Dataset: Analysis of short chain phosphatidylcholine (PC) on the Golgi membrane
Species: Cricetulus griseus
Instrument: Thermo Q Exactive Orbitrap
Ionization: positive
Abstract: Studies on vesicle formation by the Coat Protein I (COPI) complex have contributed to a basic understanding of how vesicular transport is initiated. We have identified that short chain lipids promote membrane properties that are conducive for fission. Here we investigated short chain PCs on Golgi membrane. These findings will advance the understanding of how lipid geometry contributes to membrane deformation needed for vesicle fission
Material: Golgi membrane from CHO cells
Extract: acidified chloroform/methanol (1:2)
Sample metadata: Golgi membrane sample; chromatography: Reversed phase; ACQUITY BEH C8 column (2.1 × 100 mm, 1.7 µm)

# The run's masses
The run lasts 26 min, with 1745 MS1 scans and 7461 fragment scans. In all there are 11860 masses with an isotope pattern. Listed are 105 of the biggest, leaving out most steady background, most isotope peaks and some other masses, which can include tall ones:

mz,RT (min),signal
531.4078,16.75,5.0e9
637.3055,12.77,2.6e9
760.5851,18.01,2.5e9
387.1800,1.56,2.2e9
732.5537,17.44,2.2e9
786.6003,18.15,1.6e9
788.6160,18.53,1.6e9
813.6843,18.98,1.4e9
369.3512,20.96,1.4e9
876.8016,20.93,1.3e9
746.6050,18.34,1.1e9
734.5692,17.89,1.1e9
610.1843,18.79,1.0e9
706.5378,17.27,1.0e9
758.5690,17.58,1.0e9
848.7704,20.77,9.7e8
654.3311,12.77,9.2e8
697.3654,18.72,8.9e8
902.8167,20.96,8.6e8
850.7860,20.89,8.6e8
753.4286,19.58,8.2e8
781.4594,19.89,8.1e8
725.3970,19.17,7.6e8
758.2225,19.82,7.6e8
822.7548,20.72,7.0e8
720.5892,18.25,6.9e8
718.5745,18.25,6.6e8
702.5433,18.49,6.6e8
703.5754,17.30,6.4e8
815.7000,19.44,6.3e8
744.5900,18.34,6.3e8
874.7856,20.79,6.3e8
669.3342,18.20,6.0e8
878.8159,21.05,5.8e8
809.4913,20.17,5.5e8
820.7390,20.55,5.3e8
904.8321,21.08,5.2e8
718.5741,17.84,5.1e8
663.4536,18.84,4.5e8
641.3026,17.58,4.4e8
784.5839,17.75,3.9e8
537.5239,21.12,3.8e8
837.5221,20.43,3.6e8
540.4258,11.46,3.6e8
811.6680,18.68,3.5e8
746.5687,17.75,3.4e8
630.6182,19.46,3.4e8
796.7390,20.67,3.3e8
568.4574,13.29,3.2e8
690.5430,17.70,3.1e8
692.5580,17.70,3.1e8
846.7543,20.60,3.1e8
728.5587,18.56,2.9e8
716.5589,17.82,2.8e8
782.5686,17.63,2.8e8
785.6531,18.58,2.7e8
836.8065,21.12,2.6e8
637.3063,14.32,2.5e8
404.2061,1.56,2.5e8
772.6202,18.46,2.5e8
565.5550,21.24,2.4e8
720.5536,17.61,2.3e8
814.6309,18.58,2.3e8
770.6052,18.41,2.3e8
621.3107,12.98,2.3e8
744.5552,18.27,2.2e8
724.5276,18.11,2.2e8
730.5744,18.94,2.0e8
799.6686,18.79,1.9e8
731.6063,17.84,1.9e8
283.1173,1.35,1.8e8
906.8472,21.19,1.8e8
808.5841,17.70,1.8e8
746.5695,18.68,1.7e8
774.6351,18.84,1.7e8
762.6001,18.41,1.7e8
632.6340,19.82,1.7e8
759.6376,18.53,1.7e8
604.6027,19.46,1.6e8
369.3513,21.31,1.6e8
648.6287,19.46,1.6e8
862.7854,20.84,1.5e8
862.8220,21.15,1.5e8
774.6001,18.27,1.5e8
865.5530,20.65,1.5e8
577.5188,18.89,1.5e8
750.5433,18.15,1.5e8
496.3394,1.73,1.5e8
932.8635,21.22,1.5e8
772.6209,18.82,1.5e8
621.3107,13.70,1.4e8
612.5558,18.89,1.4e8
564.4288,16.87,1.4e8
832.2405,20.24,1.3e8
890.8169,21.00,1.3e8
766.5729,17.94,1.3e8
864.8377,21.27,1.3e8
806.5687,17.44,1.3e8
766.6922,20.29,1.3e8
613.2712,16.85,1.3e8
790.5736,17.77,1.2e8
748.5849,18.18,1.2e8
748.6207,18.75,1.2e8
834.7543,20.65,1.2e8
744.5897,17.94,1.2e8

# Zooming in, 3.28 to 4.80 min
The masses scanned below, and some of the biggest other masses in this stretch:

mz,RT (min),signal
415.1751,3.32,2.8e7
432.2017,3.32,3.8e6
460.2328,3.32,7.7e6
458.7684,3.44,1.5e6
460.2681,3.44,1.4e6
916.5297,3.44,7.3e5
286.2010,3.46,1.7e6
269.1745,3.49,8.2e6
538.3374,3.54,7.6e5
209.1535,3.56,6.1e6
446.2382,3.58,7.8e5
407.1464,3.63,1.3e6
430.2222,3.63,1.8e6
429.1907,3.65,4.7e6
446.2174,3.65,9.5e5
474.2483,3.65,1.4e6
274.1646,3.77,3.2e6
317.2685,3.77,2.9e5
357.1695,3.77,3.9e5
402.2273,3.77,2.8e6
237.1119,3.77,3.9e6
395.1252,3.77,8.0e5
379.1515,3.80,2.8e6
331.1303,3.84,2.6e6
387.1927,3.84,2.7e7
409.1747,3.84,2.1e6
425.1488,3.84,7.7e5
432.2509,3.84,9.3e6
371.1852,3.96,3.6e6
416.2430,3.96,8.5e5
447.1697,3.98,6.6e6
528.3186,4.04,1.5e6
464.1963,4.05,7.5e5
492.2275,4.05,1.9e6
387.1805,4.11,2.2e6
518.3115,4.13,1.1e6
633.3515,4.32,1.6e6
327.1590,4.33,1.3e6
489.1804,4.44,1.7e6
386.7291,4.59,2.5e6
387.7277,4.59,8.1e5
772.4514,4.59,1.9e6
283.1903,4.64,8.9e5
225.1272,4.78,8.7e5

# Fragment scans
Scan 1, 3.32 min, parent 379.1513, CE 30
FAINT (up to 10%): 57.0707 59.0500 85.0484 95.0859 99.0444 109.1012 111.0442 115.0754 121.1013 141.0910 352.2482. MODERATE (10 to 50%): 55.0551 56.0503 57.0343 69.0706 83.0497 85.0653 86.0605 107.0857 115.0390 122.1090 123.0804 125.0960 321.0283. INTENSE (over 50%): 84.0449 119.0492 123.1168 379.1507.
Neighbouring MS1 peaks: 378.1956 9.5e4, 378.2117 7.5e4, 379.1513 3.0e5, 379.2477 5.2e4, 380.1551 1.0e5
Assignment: Tentative composition C21H24NaO5+.
Peaks:
  379.1507 C21H24NaO5+ precursor
  141.0910 C8H13O2+
  125.0960 C8H13O+
  123.0804 C8H11O+
  121.1013 C9H13+
  119.0492 C8H7O+
  115.0754 C6H11O2+
  115.0390 C5H7O3+
  111.0442 C6H7O2+
  109.1012 C8H13+
  107.0857 C8H11+
  99.0444 C5H7O2+
  95.0859 C7H11+
  85.0653 C5H9O+
  83.0497 C5H7O+
  69.0706 C5H9+
  59.0500 C3H7O+
  57.0707 C4H9+
  57.0343 C3H5O+
  55.0551 C4H7+
Ranked candidates for C21H24O5 [M+Na]+:
  Gingerenone A, COc1cc(CCC=CC(=O)CCc2ccc(O)c(OC)c2)ccc1O, p=0.26
  something else, p=0.74

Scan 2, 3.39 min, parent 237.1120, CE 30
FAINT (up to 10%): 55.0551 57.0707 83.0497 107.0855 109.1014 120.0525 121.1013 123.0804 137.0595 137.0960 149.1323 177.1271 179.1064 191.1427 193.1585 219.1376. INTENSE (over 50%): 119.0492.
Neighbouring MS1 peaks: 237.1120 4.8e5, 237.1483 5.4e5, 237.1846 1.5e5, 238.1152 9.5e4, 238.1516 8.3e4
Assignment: Composition C13H17O4+; not identified further.
Peaks:
  137.0960 C9H13O+ (loss of C4H4O3)
  119.0492 C8H7O+ (loss of C5H10O3)
  57.0707 C4H9+ (loss of C9H8O4)

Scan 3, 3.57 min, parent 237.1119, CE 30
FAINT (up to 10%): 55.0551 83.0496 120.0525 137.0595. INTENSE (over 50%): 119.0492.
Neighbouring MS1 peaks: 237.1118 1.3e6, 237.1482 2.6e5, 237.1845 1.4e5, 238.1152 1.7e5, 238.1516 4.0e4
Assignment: Composition C13H17O4+; not identified further.
Peaks:
  119.0492 C8H7O+ (loss of C5H10O3)

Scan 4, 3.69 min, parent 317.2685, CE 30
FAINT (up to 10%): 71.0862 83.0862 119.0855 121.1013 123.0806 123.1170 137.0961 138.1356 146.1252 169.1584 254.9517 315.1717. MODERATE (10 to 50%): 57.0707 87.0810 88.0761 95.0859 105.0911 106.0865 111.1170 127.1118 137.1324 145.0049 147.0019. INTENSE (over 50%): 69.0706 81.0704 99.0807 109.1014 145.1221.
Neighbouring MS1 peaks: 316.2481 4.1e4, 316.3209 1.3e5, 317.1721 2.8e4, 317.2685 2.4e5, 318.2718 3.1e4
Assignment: Composition C18H37O4+; not identified further.
Peaks:
  169.1584 C11H21O+ (loss of C7H16O3)
  145.1221 C8H17O2+ (loss of C10H20O2)
  137.1324 C10H17+
  137.0961 C9H13O+
  127.1118 C8H15O+ (loss of C10H22O3)
  123.0806 C8H11O+
  121.1013 C9H13+
  119.0855 C9H11+
  111.1170 C8H15+
  109.1014 C8H13+
  105.0911 C5H13O2+
  99.0807 C6H11O+
  95.0859 C7H11+
  87.0810 C5H11O+
  83.0862 C6H11+
  81.0704 C6H9+
  71.0862 C5H11+
  69.0706 C5H9+
  57.0707 C4H9+

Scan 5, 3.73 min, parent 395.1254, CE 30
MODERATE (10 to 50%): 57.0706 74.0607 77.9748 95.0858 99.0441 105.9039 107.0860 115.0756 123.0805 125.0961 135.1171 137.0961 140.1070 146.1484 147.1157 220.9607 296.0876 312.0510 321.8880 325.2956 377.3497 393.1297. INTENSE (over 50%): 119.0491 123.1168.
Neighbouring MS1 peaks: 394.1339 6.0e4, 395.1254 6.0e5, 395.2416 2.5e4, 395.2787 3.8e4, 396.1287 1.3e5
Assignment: This mass peaks at the same time as that of scan 1, and the two masses fit one molecule, C21H24O5, as [M+Na]+ there and [M+K]+ here. That would make the ion C21H24KO5+.
Peaks:
  137.0961 C9H13O+
  135.1171 C10H15+
  125.0961 C8H13O+
  123.0805 C8H11O+
  119.0491 C8H7O+
  115.0756 C6H11O2+
  107.0860 C8H11+
  99.0441 C5H7O2+
  95.0858 C7H11+
  57.0706 C4H9+

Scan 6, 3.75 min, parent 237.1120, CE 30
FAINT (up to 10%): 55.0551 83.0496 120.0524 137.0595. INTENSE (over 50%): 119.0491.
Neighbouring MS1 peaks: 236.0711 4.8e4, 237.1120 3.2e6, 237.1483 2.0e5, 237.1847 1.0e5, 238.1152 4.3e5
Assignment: Composition C13H17O4+; not identified further.
Peaks:
  119.0491 C8H7O+ (loss of C5H10O3)

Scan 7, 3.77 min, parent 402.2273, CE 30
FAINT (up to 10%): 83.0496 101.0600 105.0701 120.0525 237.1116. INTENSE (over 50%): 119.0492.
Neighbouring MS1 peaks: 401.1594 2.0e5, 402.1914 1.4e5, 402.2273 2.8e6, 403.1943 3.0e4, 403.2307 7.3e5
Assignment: Tentative composition C23H32NO5+.
Peaks:
  119.0492 C8H7O+

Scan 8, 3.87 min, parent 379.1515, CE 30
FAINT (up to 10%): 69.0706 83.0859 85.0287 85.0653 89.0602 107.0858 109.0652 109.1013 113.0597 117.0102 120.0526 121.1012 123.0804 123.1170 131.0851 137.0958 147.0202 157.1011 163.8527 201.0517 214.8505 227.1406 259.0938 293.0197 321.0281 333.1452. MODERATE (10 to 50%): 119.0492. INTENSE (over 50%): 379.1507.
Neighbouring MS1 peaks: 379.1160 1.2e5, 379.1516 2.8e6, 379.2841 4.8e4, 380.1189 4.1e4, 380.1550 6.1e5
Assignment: Appears at about the same time as scan 5, and together they fit one molecule, C21H24O5, as [M+K]+ there and [M+Na]+ here. The ion is then C21H24NaO5+.
Peaks:
  379.1507 C21H24NaO5+ precursor
  259.0938 C13H16NaO4+ (loss of C8H8O)
  201.0517 C10H10NaO3+ (loss of C11H14O2)
  157.1011 C12H13+
  137.0958 C9H13O+
  131.0851 C10H11+
  123.0804 C8H11O+
  121.1012 C9H13+
  119.0492 C8H7O+
  113.0597 C6H9O2+
  109.1013 C8H13+
  109.0652 C7H9O+
  107.0858 C8H11+
  85.0653 C5H9O+
  85.0287 C4H5O2+
  83.0859 C6H11+
  69.0706 C5H9+

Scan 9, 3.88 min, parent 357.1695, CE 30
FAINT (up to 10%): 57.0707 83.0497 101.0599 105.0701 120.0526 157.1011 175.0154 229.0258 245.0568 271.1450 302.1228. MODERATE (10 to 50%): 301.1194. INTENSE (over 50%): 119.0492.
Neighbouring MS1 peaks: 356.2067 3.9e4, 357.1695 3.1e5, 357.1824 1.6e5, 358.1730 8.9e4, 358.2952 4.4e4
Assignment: Elutes with scan 5, and the two masses fit one molecule, C21H24O5, as [M+K]+ there and [M+H]+ here. That would make the ion C21H25O5+.
Peaks:
  119.0492 C8H7O+
  105.0701 C8H9+

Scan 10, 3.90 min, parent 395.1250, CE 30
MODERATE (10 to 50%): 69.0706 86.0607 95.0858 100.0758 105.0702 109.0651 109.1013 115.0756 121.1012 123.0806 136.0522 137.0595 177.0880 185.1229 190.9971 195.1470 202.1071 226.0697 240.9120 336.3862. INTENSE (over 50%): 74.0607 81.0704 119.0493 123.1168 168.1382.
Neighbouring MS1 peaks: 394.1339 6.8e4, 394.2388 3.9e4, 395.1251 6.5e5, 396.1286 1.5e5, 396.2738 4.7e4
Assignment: This mass peaks at the same time as that of scan 1, and the two masses fit one molecule, C21H24O5, as [M+Na]+ there and [M+K]+ here. So this ion is probably C21H24KO5+.
Peaks:
  137.0595 C8H9O2+
  136.0522 C8H8O2+•
  123.0806 C8H11O+
  121.1012 C9H13+
  119.0493 C8H7O+
  115.0756 C6H11O2+
  109.1013 C8H13+
  109.0651 C7H9O+
  105.0702 C8H9+
  95.0858 C7H11+
  81.0704 C6H9+
  69.0706 C5H9+

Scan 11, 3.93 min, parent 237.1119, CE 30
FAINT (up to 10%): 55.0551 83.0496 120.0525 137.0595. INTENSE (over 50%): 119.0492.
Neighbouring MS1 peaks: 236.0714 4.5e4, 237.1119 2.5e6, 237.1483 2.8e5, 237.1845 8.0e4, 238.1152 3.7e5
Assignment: Composition C13H17O4+; not identified further. Class: Benzene and substituted derivatives.
Peaks:
  119.0492 C8H7O+ (loss of C5H10O3)

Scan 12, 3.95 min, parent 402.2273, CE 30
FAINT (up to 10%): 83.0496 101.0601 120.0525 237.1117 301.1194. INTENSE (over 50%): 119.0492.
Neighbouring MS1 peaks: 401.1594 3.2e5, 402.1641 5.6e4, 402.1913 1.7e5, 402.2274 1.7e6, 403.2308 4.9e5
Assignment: Tentative composition C23H32NO5+.
Peaks:
  237.1117 C13H17O4+ (loss of C10H15NO)
  119.0492 C8H7O+

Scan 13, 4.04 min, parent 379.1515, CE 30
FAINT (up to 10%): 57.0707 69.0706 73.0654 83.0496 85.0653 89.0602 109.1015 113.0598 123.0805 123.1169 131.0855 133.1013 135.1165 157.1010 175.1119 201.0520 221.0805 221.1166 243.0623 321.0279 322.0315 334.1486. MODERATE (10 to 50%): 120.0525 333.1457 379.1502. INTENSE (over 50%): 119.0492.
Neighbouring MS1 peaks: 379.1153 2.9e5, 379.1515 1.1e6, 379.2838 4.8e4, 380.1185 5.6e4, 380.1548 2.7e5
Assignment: This mass peaks at the same time as that of scan 5, and the two masses fit one molecule, C21H24O5, as [M+K]+ there and [M+Na]+ here. The ion is then C21H24NaO5+.
Peaks:
  379.1502 C21H24NaO5+ precursor
  333.1457 C20H22NaO3+ (loss of CH2O2)
  221.0805 C12H13O4+ (loss of C9H11NaO)
  201.0520 C10H10NaO3+ (loss of C11H14O2)
  157.1010 C12H13+
  131.0855 C10H11+
  123.0805 C8H11O+
  119.0492 C8H7O+
  85.0653 C5H9O+
  83.0496 C5H7O+
  57.0707 C4H9+

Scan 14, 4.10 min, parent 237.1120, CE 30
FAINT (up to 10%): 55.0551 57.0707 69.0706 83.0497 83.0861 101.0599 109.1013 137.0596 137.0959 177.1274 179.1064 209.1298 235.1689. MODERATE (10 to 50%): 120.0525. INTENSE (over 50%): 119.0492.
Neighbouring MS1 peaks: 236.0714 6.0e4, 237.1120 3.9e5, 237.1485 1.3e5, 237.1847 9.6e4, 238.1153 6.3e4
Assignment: Composition C13H17O4+; not identified further.
Peaks:
  179.1064 C11H15O2+ (loss of C2H2O2)
  119.0492 C8H7O+ (loss of C5H10O3)
  83.0497 C5H7O+ (loss of C8H10O3)

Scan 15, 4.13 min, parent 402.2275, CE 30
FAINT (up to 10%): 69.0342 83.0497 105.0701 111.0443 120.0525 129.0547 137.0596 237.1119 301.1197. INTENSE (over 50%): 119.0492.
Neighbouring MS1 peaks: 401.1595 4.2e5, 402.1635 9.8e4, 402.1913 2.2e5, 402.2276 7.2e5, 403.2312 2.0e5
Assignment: Tentative composition C23H32NO5+.
Peaks:
  237.1119 C13H17O4+ (loss of C10H15NO)
  119.0492 C8H7O+
  111.0443 C6H7O2+

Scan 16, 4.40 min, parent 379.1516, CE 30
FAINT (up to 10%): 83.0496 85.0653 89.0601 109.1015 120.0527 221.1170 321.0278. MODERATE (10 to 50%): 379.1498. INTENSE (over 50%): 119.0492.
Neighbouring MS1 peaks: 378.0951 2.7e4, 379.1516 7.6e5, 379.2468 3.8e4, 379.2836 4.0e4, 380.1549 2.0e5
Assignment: This mass peaks at the same time as that of scan 5, and the two masses fit one molecule, C21H24O5, as [M+K]+ there and [M+Na]+ here. That would make the ion C21H24NaO5+.
Peaks:
  379.1498 C21H24NaO5+ precursor
  221.1170 C13H17O3+ (loss of C8H7NaO2)
  119.0492 C8H7O+
  85.0653 C5H9O+

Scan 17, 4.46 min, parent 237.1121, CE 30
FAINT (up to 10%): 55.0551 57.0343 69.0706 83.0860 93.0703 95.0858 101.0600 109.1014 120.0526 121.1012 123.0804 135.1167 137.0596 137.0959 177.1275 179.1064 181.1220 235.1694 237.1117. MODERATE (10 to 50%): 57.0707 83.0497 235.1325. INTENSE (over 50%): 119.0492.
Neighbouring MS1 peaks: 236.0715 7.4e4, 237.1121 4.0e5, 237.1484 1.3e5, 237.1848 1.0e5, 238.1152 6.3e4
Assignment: Likely formula C13H16O4 ([M+H]+, ion C13H17O4+).
Peaks:
  237.1117 C13H17O4+ precursor
  181.1220 C11H17O2+ (loss of C2O2)
  179.1064 C11H15O2+ (loss of C2H2O2)
  137.0596 C8H9O2+ (loss of C5H8O2)
  119.0492 C8H7O+ (loss of C5H10O3)
  101.0600 C5H9O2+ (loss of C8H8O2)
  83.0497 C5H7O+ (loss of C8H10O3)
  57.0707 C4H9+ (loss of C9H8O4)
Ranked candidates for C13H16O4 [M+H]+:
  [(2R,3R)-3-hydroxyoxolan-2-yl]methyl 4-methylbenzoate, Cc1ccc(C(=O)OCC2OCCC2O)cc1, p=0.08
  [(2R,3S)-2-(hydroxymethyl)oxolan-3-yl] 4-methylbenzoate, Cc1ccc(C(=O)OC2CCOC2CO)cc1, p=0.03
  something else, p=0.89

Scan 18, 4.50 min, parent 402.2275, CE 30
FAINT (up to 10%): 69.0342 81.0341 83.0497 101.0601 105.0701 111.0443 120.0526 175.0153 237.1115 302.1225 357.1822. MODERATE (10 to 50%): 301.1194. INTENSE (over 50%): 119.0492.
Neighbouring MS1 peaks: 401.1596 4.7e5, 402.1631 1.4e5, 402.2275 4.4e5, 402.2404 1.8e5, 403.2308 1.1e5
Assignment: Tentative composition C23H32NO5+.
Peaks:
  119.0492 C8H7O+

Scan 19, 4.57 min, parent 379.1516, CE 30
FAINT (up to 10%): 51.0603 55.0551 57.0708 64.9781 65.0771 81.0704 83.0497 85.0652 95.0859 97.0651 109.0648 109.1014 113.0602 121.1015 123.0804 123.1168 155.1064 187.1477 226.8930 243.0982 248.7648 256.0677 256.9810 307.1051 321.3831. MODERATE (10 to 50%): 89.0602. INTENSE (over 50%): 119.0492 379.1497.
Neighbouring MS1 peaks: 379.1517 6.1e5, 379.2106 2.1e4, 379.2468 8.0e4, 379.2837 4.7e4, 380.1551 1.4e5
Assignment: This mass peaks at the same time as that of scan 5, and the two masses fit one molecule, C21H24O5, as [M+K]+ there and [M+Na]+ here. Going by this scan only: Low-mass fragments fit 123.0804 C8H11O+, 121.1015 C9H13+, 113.0602 C6H9O2+, 109.1014 C8H13+, 109.0648 C7H9O+, 97.0651 C6H9O+, 95.0859 C7H11+, 89.0602 C4H9O2+, 85.0652 C5H9O+, 83.0497 C5H7O+, 81.0704 C6H9+. Possible markers: 89.0602 (polyethylene glycol unit). Ranked ion formulas (unconfirmed): C21H24NaO5+, score 0.16.

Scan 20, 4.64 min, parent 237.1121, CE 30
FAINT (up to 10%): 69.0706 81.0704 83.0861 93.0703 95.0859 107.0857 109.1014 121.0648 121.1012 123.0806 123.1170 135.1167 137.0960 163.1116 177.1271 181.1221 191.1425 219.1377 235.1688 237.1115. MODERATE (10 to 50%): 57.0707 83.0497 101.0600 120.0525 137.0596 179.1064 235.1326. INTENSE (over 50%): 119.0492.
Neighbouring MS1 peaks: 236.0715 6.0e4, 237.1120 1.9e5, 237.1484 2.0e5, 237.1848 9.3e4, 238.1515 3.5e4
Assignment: Likely formula C13H16O4 ([M+H]+, ion C13H17O4+). Class: Benzene and substituted derivatives.
Peaks:
  237.1115 C13H17O4+ precursor
  179.1064 C11H15O2+ (loss of C2H2O2)
  163.1116 C11H15O+ (loss of C2H2O3)
  137.0960 C9H13O+ (loss of C4H4O3)
  137.0596 C8H9O2+ (loss of C5H8O2)
  135.1167 C10H15+ (loss of C3H2O4)
  123.0806 C8H11O+ (loss of C5H6O3)
  121.1012 C9H13+ (loss of C4H4O4)
  121.0648 C8H9O+ (loss of C5H8O3)
  119.0492 C8H7O+ (loss of C5H10O3)
  109.1014 C8H13+ (loss of C5H4O4)
  107.0857 C8H11+ (loss of C5H6O4)
  101.0600 C5H9O2+ (loss of C8H8O2)
  95.0859 C7H11+ (loss of C6H6O4)
  83.0861 C6H11+ (loss of C7H6O4)
  83.0497 C5H7O+ (loss of C8H10O3)
  81.0704 C6H9+ (loss of C7H8O4)
  69.0706 C5H9+ (loss of C8H8O4)
  57.0707 C4H9+ (loss of C9H8O4)
Ranked candidates for C13H16O4 [M+H]+:
  [(2R,3S)-2-(hydroxymethyl)oxolan-3-yl] 4-methylbenzoate, Cc1ccc(C(=O)OC2CCOC2CO)cc1, p=0.08
  [(2R,3R)-3-hydroxyoxolan-2-yl]methyl 4-methylbenzoate, Cc1ccc(C(=O)OCC2OCCC2O)cc1, p=0.04
  something else, p=0.88

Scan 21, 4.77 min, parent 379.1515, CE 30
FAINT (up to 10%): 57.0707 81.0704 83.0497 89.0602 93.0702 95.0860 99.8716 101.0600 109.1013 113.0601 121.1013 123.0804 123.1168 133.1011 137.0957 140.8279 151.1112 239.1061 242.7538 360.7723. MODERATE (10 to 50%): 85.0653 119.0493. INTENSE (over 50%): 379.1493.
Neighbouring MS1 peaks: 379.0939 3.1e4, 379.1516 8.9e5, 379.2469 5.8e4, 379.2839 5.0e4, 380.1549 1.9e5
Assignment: This mass peaks at the same time as that of scan 5, and the two masses fit one molecule, C21H24O5, as [M+K]+ there and [M+Na]+ here. Going by this scan only: Low-mass fragments fit 133.1011 C10H13+, 123.0804 C8H11O+, 121.1013 C9H13+, 113.0601 C6H9O2+, 109.1013 C8H13+, 101.0600 C5H9O2+, 95.0860 C7H11+, 93.0702 C7H9+, 89.0602 C4H9O2+, 85.0653 C5H9O+, 83.0497 C5H7O+, 81.0704 C6H9+. Possible markers: 89.0602 (polyethylene glycol unit).

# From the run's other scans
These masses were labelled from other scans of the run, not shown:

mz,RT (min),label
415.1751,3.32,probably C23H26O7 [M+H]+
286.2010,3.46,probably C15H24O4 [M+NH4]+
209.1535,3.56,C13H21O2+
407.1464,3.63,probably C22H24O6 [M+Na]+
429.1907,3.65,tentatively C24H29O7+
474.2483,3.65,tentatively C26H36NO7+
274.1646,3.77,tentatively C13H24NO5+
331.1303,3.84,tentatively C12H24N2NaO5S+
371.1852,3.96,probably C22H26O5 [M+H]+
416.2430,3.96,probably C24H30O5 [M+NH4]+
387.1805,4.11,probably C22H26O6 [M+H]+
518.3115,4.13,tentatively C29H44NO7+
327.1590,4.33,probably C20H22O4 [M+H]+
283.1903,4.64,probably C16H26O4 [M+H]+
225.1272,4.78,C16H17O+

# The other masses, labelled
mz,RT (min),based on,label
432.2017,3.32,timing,probably [M+NH4]+ of the molecule that gives 415.1751 (C23H26O7)
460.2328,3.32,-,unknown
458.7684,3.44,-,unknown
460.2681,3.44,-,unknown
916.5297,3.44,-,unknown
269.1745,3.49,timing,probably [M+H]+ of the molecule that gives 286.2010 (C15H24O4)
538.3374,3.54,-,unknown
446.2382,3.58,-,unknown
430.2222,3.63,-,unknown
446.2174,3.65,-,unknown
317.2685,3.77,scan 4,C18H37O4+
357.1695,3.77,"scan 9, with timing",probably [M+H]+ of the molecule that gives 379.1515 (C21H24O5)
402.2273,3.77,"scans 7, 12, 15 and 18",tentatively C23H32NO5+
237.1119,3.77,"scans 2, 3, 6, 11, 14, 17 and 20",probably C13H16O4 [M+H]+
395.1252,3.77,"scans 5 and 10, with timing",probably [M+K]+ of the molecule that gives 379.1515 (C21H24O5)
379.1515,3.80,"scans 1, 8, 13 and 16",probably C21H24O5 [M+Na]+
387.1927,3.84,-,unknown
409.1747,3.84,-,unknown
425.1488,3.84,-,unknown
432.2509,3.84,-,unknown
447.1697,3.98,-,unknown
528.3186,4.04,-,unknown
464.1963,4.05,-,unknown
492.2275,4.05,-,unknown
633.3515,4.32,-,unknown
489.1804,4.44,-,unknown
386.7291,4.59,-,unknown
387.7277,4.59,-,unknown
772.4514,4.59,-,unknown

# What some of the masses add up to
- At 3.32 min, 2 masses probably come from one molecule, C23H26O7: 415.1751 [M+H]+ and 432.2017 [M+NH4]+.
- At 3.46 min, 2 masses probably come from one molecule, C15H24O4: 286.2010 [M+NH4]+ and 269.1745 [M+H]+.
- At 3.80 min, 3 masses probably come from one molecule, C21H24O5: 379.1515 [M+Na]+, 357.1695 [M+H]+ and 395.1252 [M+K]+.